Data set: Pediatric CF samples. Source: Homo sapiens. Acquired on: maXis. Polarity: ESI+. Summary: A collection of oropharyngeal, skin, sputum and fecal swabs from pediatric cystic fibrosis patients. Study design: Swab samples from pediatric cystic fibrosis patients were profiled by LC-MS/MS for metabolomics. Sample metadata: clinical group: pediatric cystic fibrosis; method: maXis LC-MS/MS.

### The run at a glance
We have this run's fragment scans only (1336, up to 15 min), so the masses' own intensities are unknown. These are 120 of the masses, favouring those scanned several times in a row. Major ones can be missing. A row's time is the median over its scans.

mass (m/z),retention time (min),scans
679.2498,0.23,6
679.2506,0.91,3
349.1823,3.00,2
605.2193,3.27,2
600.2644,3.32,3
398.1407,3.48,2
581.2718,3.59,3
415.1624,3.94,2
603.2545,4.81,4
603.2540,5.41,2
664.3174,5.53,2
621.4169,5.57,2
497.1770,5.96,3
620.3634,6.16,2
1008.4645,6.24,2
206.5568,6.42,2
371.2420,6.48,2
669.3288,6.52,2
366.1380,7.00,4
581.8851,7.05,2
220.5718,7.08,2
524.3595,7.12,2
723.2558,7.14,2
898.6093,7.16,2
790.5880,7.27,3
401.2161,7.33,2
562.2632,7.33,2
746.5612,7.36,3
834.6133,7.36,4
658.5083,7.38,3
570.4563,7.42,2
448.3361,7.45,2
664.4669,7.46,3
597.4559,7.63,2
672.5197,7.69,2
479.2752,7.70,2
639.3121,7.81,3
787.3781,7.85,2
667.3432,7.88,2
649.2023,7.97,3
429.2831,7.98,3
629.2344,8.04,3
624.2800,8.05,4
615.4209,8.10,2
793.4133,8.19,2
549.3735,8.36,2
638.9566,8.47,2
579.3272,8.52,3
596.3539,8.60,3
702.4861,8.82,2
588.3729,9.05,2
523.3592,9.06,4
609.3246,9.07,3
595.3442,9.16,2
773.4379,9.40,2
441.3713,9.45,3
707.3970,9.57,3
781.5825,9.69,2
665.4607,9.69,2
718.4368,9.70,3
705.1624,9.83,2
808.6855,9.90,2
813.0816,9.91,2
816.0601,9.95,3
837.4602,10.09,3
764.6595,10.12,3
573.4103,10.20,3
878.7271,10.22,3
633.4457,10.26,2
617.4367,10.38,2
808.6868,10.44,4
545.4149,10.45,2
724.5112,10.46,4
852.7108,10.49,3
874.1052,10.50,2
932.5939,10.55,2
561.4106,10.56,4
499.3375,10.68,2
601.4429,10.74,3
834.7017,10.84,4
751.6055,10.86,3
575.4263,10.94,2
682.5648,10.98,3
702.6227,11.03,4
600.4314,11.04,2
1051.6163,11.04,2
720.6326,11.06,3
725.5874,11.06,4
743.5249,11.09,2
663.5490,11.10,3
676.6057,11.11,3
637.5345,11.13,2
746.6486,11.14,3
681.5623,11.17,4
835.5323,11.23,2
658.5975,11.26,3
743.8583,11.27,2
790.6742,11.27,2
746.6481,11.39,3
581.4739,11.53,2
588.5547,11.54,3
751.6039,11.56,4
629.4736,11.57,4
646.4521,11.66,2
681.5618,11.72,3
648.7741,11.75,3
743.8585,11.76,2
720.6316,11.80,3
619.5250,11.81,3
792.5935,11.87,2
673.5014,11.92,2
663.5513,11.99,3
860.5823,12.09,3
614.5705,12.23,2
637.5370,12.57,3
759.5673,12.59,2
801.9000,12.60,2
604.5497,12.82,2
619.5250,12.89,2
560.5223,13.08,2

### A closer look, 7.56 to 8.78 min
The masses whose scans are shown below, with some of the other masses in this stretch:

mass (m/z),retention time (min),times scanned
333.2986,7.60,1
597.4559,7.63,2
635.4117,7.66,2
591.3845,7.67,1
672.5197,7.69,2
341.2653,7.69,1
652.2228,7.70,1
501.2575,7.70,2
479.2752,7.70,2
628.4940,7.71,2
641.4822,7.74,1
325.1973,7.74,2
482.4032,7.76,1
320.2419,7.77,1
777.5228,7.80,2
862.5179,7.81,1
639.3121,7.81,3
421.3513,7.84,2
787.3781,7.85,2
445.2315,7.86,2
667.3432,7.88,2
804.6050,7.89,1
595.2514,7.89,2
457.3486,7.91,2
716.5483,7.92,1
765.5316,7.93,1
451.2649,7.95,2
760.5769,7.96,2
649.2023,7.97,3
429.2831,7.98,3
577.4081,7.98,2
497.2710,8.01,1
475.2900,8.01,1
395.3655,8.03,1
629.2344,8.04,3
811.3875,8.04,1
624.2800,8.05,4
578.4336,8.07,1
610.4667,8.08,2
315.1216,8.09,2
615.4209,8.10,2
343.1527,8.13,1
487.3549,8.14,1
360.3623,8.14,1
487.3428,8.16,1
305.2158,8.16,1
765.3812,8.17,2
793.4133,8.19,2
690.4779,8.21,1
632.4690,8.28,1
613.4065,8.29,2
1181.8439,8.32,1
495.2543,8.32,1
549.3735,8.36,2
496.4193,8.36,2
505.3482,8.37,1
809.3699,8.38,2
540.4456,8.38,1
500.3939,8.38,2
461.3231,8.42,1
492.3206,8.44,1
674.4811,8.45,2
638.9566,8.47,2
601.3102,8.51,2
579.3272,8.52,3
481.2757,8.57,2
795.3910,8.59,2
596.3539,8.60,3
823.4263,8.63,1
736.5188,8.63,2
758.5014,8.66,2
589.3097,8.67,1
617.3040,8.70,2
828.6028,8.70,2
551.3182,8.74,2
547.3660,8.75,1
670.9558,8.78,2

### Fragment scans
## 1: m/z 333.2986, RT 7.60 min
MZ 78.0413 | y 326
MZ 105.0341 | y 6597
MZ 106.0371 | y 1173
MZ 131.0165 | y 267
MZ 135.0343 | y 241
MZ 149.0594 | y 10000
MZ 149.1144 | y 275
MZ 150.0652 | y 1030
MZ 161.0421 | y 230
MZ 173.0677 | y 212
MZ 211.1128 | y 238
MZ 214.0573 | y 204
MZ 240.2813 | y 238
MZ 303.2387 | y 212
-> Best ion formula, uncertain: C19H41O4+. This scan alone may not settle the call.

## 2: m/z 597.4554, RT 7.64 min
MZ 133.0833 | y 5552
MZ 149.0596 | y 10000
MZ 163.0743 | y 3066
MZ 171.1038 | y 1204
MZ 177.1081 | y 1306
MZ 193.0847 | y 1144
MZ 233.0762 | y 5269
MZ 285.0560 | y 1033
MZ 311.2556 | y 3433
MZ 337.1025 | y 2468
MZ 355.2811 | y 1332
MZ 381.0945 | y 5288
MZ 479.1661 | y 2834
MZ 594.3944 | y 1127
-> Best ion formula, uncertain: C31H65O10+. This scan alone may not settle the call. Much of the strong signal is not assigned to this ion.

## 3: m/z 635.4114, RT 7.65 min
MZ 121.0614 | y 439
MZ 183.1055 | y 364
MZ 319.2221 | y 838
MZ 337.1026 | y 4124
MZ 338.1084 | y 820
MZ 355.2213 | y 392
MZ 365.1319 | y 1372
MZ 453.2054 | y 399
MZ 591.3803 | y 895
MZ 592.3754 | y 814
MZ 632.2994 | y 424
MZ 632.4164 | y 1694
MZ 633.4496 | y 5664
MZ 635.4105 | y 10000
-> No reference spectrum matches. Formula: undetermined.

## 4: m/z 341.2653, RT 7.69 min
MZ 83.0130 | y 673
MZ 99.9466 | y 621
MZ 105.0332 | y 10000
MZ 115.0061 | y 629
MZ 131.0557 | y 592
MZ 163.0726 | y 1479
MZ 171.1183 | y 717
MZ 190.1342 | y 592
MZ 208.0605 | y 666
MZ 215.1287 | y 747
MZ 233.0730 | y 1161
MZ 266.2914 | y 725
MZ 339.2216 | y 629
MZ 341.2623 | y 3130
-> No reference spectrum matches. Formula: undetermined. By mass alone: 83.0130 C4H3O2+.

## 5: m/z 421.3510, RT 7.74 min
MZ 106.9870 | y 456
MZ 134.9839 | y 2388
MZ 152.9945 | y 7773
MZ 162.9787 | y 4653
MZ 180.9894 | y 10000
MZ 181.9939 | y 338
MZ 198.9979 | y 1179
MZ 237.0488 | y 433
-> Best ion formula, uncertain: C23H49O6+. Another ion of the same compound would help confirm this. Much of the strong signal is not assigned to this ion.

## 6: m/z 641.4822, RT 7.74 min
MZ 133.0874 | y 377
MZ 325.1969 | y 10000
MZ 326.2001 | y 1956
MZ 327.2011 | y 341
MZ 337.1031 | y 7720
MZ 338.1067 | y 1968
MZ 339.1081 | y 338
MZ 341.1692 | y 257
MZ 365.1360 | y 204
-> Ion formula C33H69O11+; adduct and structure open. This scan alone may not settle the call.

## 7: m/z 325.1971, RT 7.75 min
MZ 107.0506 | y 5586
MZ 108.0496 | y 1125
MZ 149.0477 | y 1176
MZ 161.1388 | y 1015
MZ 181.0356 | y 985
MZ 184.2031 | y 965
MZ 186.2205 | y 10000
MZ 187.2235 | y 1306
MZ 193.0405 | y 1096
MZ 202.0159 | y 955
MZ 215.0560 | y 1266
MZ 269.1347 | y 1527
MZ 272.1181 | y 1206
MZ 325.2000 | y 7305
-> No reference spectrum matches. Formula: undetermined. Losses from the precursor: C4H8 to 269.1347. By mass alone: 161.1388 C6H17N4O+.

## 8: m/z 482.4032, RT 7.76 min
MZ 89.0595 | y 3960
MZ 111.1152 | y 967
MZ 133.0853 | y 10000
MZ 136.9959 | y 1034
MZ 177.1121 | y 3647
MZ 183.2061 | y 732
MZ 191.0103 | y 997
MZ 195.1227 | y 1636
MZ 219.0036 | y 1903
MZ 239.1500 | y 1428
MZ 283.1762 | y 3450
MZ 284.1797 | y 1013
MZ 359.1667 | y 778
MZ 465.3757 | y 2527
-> Ion C25H56NO7+, likely [M+NH4]+ of C25H52O7; structure open. Class: Organooxygen compounds. This scan alone may not settle the call.
Peak formulas, by exact mass:
  195.1227: C8H19O5+
  465.3757: C25H53O7+ loss of NH3
Possible structures for C25H52O7 [M+NH4]+ (probability):
  CCCCCCCCCCCCCOCCOCCOCCOCCOCCOCCO: 0.25
  CCCCCCCCCCCC(C)OCCOCCOCCOCCOCCOCCO (in silico): 0.05
  not listed: 0.70

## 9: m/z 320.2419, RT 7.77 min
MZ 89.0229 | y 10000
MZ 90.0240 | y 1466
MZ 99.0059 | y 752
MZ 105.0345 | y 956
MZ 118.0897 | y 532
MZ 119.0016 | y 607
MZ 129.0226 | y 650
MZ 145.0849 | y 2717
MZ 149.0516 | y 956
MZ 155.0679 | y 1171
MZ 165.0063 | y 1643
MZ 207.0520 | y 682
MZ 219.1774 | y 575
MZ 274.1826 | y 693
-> Best ion formula, uncertain: C16H34NO5+.
Peak formulas, by exact mass:
  89.0229: C3H5O3+
  145.0849: C7H13O3+

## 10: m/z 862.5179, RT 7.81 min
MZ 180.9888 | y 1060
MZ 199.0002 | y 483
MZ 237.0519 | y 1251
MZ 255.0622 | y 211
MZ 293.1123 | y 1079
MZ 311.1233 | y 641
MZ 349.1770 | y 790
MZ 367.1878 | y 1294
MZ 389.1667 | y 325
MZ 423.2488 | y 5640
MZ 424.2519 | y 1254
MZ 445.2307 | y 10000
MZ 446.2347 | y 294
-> Tentatively dibutyl 2-dibutoxyphosphorylbutanedioate, CCCCOC(=O)CC(C(=O)OCCCC)P(=O)(OCCCC)OCCCC (C20H39O7P, [2M+NH4]+). Another ion of the same compound would help confirm this.
Peak formulas, by exact mass:
  180.9888: C4H6O6P+
  199.0002: C4H8O7P+
  237.0519: C8H14O6P+
  311.1233: C12H24O7P+
  423.2488: C20H40O7P+
  445.2307: C21H35NO9+•

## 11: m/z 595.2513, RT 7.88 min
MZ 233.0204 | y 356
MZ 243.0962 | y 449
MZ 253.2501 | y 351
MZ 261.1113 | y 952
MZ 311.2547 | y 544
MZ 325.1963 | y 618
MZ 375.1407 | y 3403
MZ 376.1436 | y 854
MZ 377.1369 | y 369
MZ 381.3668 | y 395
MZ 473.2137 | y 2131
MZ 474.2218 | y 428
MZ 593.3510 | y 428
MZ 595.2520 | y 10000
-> Best ion formula, uncertain: C31H40NaO10+. This scan alone may not settle the call.
Peak formulas, by exact mass:
  261.1113: C15H17O4+
  325.1963: C16H30NaO5+
  375.1407: C18H24NaO7+
  377.1369: C23H21O5+
  595.2520: C31H40NaO10+ (precursor)

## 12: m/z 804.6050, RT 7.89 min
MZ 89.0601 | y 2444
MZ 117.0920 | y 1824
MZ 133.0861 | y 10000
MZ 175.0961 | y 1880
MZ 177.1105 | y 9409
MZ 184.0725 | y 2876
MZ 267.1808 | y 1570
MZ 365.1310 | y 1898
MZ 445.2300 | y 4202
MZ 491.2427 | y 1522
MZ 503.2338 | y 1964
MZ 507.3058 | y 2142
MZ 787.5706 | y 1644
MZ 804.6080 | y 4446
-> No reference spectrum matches. Formula: undetermined. By mass alone: 133.0861 C6H13O3+, 89.0601 C4H9O2+. Possible markers: 133.0861 (polyethylene glycol unit), 89.0601 (polyethylene glycol unit).

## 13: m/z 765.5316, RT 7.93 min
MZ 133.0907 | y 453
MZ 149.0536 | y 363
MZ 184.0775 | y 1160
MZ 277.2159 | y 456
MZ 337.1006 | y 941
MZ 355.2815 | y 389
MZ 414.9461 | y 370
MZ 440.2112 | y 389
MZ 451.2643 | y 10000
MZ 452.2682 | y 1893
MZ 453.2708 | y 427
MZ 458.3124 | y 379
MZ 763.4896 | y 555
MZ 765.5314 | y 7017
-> Best ion formula, uncertain: C38H78NaO13+. Another ion of the same compound would help confirm this. Much of the strong signal is not assigned to this ion.

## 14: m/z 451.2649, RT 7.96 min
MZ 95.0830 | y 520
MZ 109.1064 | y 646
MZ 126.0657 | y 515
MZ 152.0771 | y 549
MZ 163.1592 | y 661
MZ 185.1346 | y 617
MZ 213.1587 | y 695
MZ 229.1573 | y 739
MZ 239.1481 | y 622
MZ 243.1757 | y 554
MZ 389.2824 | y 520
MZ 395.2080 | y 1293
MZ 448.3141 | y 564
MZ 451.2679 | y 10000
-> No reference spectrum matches. Formula: undetermined. By mass alone: 126.0657 C5H8N3O+.

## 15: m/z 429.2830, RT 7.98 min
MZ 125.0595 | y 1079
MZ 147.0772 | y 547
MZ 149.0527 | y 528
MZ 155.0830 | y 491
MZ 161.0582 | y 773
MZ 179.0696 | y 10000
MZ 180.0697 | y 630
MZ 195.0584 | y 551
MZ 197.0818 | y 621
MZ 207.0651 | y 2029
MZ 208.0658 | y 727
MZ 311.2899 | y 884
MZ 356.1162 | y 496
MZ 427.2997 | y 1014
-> Ion C23H41O7+, likely [M+H]+ of C23H40O7; structure open. This scan alone may not settle the call.
Peak formulas, by exact mass:
  125.0595: C7H9O2+
  161.0582: C10H9O2+
  179.0696: C10H11O3+
  207.0651: C11H11O4+

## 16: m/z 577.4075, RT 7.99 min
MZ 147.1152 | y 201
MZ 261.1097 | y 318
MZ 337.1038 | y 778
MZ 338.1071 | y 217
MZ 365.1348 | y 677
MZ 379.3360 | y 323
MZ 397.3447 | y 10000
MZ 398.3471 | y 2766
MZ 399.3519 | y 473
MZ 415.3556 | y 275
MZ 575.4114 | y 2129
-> Best ion formula, uncertain: C34H57O7+. This scan alone may not settle the call.
Peak formulas, by exact mass:
  397.3447: C28H45O+
Possible structures for C34H56O7 [M+H]+ (probability):
  CC(C)C(C)CCC(C)C1CCC2C3CC=C4CC(OC5OC(CO)C(O)C(O)C5O)CCC4(C)C3C(=O)CC12C: 0.11
  CC1CCC2(CC3CC4C5CCC6CC(OC7OC(CO)C(O)C(O)C7O)CCC6(C)C5CCC4(C)C3C2C)OC1: 0.07
  not listed: 0.82

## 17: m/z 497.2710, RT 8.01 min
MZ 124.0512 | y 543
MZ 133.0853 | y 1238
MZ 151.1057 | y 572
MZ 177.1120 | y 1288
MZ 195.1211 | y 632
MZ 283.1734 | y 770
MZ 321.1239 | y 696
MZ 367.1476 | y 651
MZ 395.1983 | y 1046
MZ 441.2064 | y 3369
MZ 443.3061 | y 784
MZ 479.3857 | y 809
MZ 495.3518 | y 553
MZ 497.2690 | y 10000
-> Ion formula C24H42NaO9+; adduct and structure open. Another ion of the same compound would help confirm this.

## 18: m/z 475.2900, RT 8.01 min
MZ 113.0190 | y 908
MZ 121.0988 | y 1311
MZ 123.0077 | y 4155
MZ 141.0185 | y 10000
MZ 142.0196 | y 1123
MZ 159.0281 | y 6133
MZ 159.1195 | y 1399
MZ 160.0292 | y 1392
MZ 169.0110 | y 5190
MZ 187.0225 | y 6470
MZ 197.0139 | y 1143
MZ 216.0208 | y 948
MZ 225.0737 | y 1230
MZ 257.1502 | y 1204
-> Ion C24H43O9+, likely [M+H]+ of C24H42O9; structure open.
Peak formulas, by exact mass:
  141.0185: C6H5O4+
  159.0281: C6H7O5+
  187.0225: C7H7O6+
Possible structures for C24H42O9 [M+H]+ (probability):
  CCCCOC(=O)CC(C(=O)OCCCC)C(C(=O)OCCCC)C(O)C(=O)OCCCC (in silico): 0.12
  not listed: 0.88

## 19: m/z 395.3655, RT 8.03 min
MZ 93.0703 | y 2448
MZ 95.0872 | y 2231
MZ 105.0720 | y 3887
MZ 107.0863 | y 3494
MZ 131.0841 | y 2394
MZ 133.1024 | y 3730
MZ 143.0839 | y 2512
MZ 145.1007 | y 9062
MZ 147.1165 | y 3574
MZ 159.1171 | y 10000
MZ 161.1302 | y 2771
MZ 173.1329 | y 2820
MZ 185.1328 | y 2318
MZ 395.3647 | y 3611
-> Ion formula C29H47+; adduct and structure open. This scan alone may not settle the call.

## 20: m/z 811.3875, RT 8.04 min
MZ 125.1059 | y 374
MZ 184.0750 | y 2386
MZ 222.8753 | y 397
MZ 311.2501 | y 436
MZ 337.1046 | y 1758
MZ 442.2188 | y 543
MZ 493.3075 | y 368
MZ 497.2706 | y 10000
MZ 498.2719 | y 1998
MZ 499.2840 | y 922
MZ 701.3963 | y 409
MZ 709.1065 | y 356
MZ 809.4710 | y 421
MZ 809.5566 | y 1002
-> Ion C42H60NaO14+, likely [M+Na]+ of C42H60O14; structure open.

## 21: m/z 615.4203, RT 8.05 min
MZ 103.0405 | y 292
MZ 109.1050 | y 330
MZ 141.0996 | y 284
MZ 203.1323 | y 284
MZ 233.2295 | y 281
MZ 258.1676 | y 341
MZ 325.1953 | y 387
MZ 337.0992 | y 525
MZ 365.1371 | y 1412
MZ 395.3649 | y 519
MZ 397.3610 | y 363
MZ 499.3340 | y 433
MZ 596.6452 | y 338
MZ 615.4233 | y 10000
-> Best ion formula, uncertain: C35H60NaO7+. This scan alone may not settle the call.

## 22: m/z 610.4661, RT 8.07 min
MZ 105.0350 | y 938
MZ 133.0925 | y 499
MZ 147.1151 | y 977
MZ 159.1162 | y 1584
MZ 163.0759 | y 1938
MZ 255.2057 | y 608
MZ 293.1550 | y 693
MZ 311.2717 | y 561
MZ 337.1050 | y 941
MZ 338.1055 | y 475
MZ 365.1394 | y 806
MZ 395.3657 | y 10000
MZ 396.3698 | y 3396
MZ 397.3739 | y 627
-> Ion formula C35H64NO7+; adduct and structure open. This scan alone may not settle the call. Much of the strong signal is not assigned to this ion.

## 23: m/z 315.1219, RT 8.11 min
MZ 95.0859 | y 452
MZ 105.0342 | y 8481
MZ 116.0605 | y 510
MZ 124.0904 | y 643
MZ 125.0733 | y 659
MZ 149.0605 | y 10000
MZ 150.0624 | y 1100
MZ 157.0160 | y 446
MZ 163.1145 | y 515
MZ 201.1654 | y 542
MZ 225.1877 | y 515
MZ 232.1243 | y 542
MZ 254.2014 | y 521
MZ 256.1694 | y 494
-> Ion formula C18H19O5+; adduct and structure open.

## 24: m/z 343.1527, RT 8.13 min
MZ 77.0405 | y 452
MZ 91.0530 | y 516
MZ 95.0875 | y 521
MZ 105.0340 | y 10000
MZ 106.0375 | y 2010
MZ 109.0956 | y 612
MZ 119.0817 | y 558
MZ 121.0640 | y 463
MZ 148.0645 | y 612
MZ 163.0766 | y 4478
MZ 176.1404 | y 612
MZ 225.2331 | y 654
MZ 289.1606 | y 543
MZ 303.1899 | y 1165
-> Likely Di(propylene glycol) dibenzoate, CC(COCC(C)OC(=O)c1ccccc1)OC(=O)c1ccccc1 or a close isomer (C20H22O5, [M+H]+). Class: Benzene and substituted derivatives.
Peak formulas, by exact mass:
  91.0530: C7H7+
  105.0340: C7H5O+
  121.0640: C8H9O+
Possible structures for C20H22O5 [M+H]+ (probability):
  Di(propylene glycol) dibenzoate, CC(COCC(C)OC(=O)c1ccccc1)OC(=O)c1ccccc1: 0.43
  3-(2-benzoyloxypropoxy)propyl benzoate, CC(COCCCOC(=O)c1ccccc1)OC(=O)c1ccccc1: 0.13
  2-(2-benzoyloxypropoxy)propyl benzoate, CC(COC(=O)c1ccccc1)OCC(C)OC(=O)c1ccccc1: 0.09
  not listed: 0.35

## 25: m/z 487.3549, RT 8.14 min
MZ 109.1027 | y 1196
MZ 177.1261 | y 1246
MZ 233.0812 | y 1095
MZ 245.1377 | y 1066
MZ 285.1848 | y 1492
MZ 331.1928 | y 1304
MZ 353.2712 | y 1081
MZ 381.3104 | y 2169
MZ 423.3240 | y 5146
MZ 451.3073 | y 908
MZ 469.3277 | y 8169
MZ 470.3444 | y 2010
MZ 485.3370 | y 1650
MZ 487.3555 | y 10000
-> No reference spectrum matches. Formula: undetermined.

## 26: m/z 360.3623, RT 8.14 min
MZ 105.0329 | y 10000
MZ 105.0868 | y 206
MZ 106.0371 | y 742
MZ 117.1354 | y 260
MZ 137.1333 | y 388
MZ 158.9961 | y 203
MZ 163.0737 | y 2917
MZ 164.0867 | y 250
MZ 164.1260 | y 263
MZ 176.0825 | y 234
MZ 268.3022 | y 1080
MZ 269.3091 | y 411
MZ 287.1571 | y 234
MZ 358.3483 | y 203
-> Ion formula C25H46N+; adduct and structure open. This scan alone may not settle the call. Much of the strong signal is not assigned to this ion.

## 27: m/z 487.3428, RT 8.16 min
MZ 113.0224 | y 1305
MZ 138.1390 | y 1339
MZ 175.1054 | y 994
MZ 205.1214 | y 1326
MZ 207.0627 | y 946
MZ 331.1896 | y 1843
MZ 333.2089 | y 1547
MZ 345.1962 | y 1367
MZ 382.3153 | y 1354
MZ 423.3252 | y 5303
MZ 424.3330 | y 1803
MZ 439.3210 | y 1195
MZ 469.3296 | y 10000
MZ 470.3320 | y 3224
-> Ion formula C30H47O5+; adduct and structure open. This scan alone may not settle the call.
Peak formulas, by exact mass:
  113.0224: C5H5O3+
  205.1214: C13H17O2+
  331.1896: C20H27O4+
  423.3252: C29H43O2+ loss of CH2O2 + H2O
  424.3330: C29H44O2+•
  439.3210: C29H43O3+ loss of CH4O2
  469.3296: C30H45O4+ loss of H2O

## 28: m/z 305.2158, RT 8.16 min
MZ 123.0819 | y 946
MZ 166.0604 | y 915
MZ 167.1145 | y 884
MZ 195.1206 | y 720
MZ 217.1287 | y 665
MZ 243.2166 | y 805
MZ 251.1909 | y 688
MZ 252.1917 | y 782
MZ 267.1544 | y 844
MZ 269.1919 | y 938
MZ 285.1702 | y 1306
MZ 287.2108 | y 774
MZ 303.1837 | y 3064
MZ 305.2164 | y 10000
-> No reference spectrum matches. Formula: undetermined.

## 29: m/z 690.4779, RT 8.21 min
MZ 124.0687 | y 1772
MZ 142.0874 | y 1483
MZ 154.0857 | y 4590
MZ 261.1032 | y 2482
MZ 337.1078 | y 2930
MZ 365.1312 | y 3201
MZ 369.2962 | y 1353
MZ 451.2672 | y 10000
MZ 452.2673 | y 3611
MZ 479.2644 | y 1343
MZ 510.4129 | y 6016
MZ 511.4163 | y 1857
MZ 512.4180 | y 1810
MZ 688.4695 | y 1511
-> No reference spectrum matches. Formula: undetermined. Losses from the precursor: C6H12O6 to 510.4129.

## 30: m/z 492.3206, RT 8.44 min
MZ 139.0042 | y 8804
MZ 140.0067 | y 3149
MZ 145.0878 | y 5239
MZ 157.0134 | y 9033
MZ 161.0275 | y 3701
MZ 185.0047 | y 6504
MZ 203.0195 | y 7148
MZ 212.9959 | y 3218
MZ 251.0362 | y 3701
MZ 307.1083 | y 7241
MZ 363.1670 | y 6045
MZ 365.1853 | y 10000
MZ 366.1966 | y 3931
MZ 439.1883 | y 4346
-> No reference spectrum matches. Formula: undetermined.

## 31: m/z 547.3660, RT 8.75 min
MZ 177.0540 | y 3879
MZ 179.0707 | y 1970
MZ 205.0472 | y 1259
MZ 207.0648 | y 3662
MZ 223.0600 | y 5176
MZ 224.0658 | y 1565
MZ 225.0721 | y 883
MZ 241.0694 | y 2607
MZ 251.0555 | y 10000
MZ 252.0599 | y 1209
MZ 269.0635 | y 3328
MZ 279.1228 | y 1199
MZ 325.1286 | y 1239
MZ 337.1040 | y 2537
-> Ion C28H52NO9+, likely [M+NH4]+ of C28H48O9; structure open. What was isolated is the M+1 isotope of that ion.

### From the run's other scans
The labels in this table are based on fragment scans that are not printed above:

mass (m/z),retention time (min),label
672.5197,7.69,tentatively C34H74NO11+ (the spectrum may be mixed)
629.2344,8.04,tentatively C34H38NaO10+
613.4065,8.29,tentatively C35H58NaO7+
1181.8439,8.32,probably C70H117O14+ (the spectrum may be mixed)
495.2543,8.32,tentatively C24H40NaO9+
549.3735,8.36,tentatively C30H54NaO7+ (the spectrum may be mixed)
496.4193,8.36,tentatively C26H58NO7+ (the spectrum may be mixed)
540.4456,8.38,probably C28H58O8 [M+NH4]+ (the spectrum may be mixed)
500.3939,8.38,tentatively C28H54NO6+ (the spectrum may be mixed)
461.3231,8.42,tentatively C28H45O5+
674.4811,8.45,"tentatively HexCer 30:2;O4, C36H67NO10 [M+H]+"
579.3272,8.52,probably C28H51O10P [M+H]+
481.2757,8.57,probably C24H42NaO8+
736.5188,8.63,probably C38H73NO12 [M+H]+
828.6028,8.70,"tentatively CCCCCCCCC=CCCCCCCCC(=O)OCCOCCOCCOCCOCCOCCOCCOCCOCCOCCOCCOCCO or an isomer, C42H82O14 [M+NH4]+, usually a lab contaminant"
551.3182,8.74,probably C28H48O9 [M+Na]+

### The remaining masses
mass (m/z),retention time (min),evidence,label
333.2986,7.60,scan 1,tentatively C19H41O4+
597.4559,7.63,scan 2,tentatively C31H65O10+ (the spectrum may be mixed)
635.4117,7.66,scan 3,unknown
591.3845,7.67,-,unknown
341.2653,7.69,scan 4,unknown
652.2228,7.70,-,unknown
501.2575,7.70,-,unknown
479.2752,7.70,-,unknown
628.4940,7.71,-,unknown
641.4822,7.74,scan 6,probably C33H69O11+
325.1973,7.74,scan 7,unknown
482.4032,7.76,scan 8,"probably C25H52O7 [M+NH4]+, in a PEG-type series, so probably a contaminant"
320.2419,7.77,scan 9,tentatively C16H34NO5+
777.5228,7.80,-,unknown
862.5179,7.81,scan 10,"tentatively dibutyl 2-dibutoxyphosphorylbutanedioate, C20H39O7P [2M+NH4]+, usually a lab contaminant"
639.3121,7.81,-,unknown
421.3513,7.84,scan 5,tentatively C23H49O6+ (the spectrum may be mixed)
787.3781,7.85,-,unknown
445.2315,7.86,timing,"probably [M+Na]+ of the molecule that gives 862.5179 (tentatively dibutyl 2-dibutoxyphosphorylbutanedioate), usually a lab contaminant"
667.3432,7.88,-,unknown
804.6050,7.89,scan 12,unknown
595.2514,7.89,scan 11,tentatively C31H40NaO10+
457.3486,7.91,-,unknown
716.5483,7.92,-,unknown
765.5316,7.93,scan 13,tentatively C38H78NaO13+ (the spectrum may be mixed)
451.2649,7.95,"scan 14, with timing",probably [M+Na]+ of the molecule that gives 429.2831 (C23H40O7)
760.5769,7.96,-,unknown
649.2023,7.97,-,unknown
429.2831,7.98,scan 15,probably C23H40O7 [M+H]+
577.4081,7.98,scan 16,tentatively C34H57O7+
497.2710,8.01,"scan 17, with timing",probably [M+Na]+ of the molecule that gives 475.2900 (C24H42O9)
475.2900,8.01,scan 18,probably C24H42O9 [M+H]+
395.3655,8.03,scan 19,probably C29H47+
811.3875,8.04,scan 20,probably C42H60O14 [M+Na]+
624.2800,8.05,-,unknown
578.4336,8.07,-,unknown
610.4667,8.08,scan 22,probably C35H64NO7+ (the spectrum may be mixed)
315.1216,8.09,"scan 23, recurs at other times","probably C18H19O5+ (perhaps background, or a peak's tail)"
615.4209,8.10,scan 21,tentatively C35H60NaO7+
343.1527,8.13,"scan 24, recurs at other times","likely Di(propylene glycol) dibenzoate or an isomer, C20H22O5 [M+H]+, usually a lab contaminant (perhaps background, or a peak's tail)"
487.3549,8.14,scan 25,unknown
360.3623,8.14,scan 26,probably C25H46N+ (the spectrum may be mixed)
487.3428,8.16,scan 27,probably C30H47O5+
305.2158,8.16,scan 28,unknown
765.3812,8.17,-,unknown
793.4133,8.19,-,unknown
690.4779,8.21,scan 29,unknown
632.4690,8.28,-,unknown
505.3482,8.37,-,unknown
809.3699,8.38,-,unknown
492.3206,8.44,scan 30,unknown
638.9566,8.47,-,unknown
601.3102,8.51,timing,probably [M+Na]+ of the molecule that gives 579.3272 (C28H51O10P)
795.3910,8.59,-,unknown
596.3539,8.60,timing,probably [M+NH4]+ of the molecule that gives 579.3272 (C28H51O10P)
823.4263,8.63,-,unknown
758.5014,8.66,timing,probably [M+Na]+ of the molecule that gives 736.5188 (C38H73NO12)
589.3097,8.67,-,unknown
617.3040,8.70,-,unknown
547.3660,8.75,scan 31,perhaps an isotope peak of C28H52NO9+
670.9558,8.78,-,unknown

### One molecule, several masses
- At 7.81 min, 2 masses probably come from one molecule, tentatively dibutyl 2-dibutoxyphosphorylbutanedioate (C20H39O7P), usually a lab contaminant: 862.5179 [2M+NH4]+ and 445.2315 [M+Na]+.
- At 7.98 min, 2 masses probably come from one molecule, C23H40O7: 429.2831 [M+H]+ and 451.2649 [M+Na]+.
- At 8.01 min, 2 masses probably come from one molecule, C24H42O9: 475.2900 [M+H]+ and 497.2710 [M+Na]+.
- At 8.52 min, 3 masses probably come from one molecule, C28H51O10P: 579.3272 [M+H]+, 601.3102 [M+Na]+ and 596.3539 [M+NH4]+.
- At 8.63 min, 2 masses probably come from one molecule, C38H73NO12: 736.5188 [M+H]+ and 758.5014 [M+Na]+.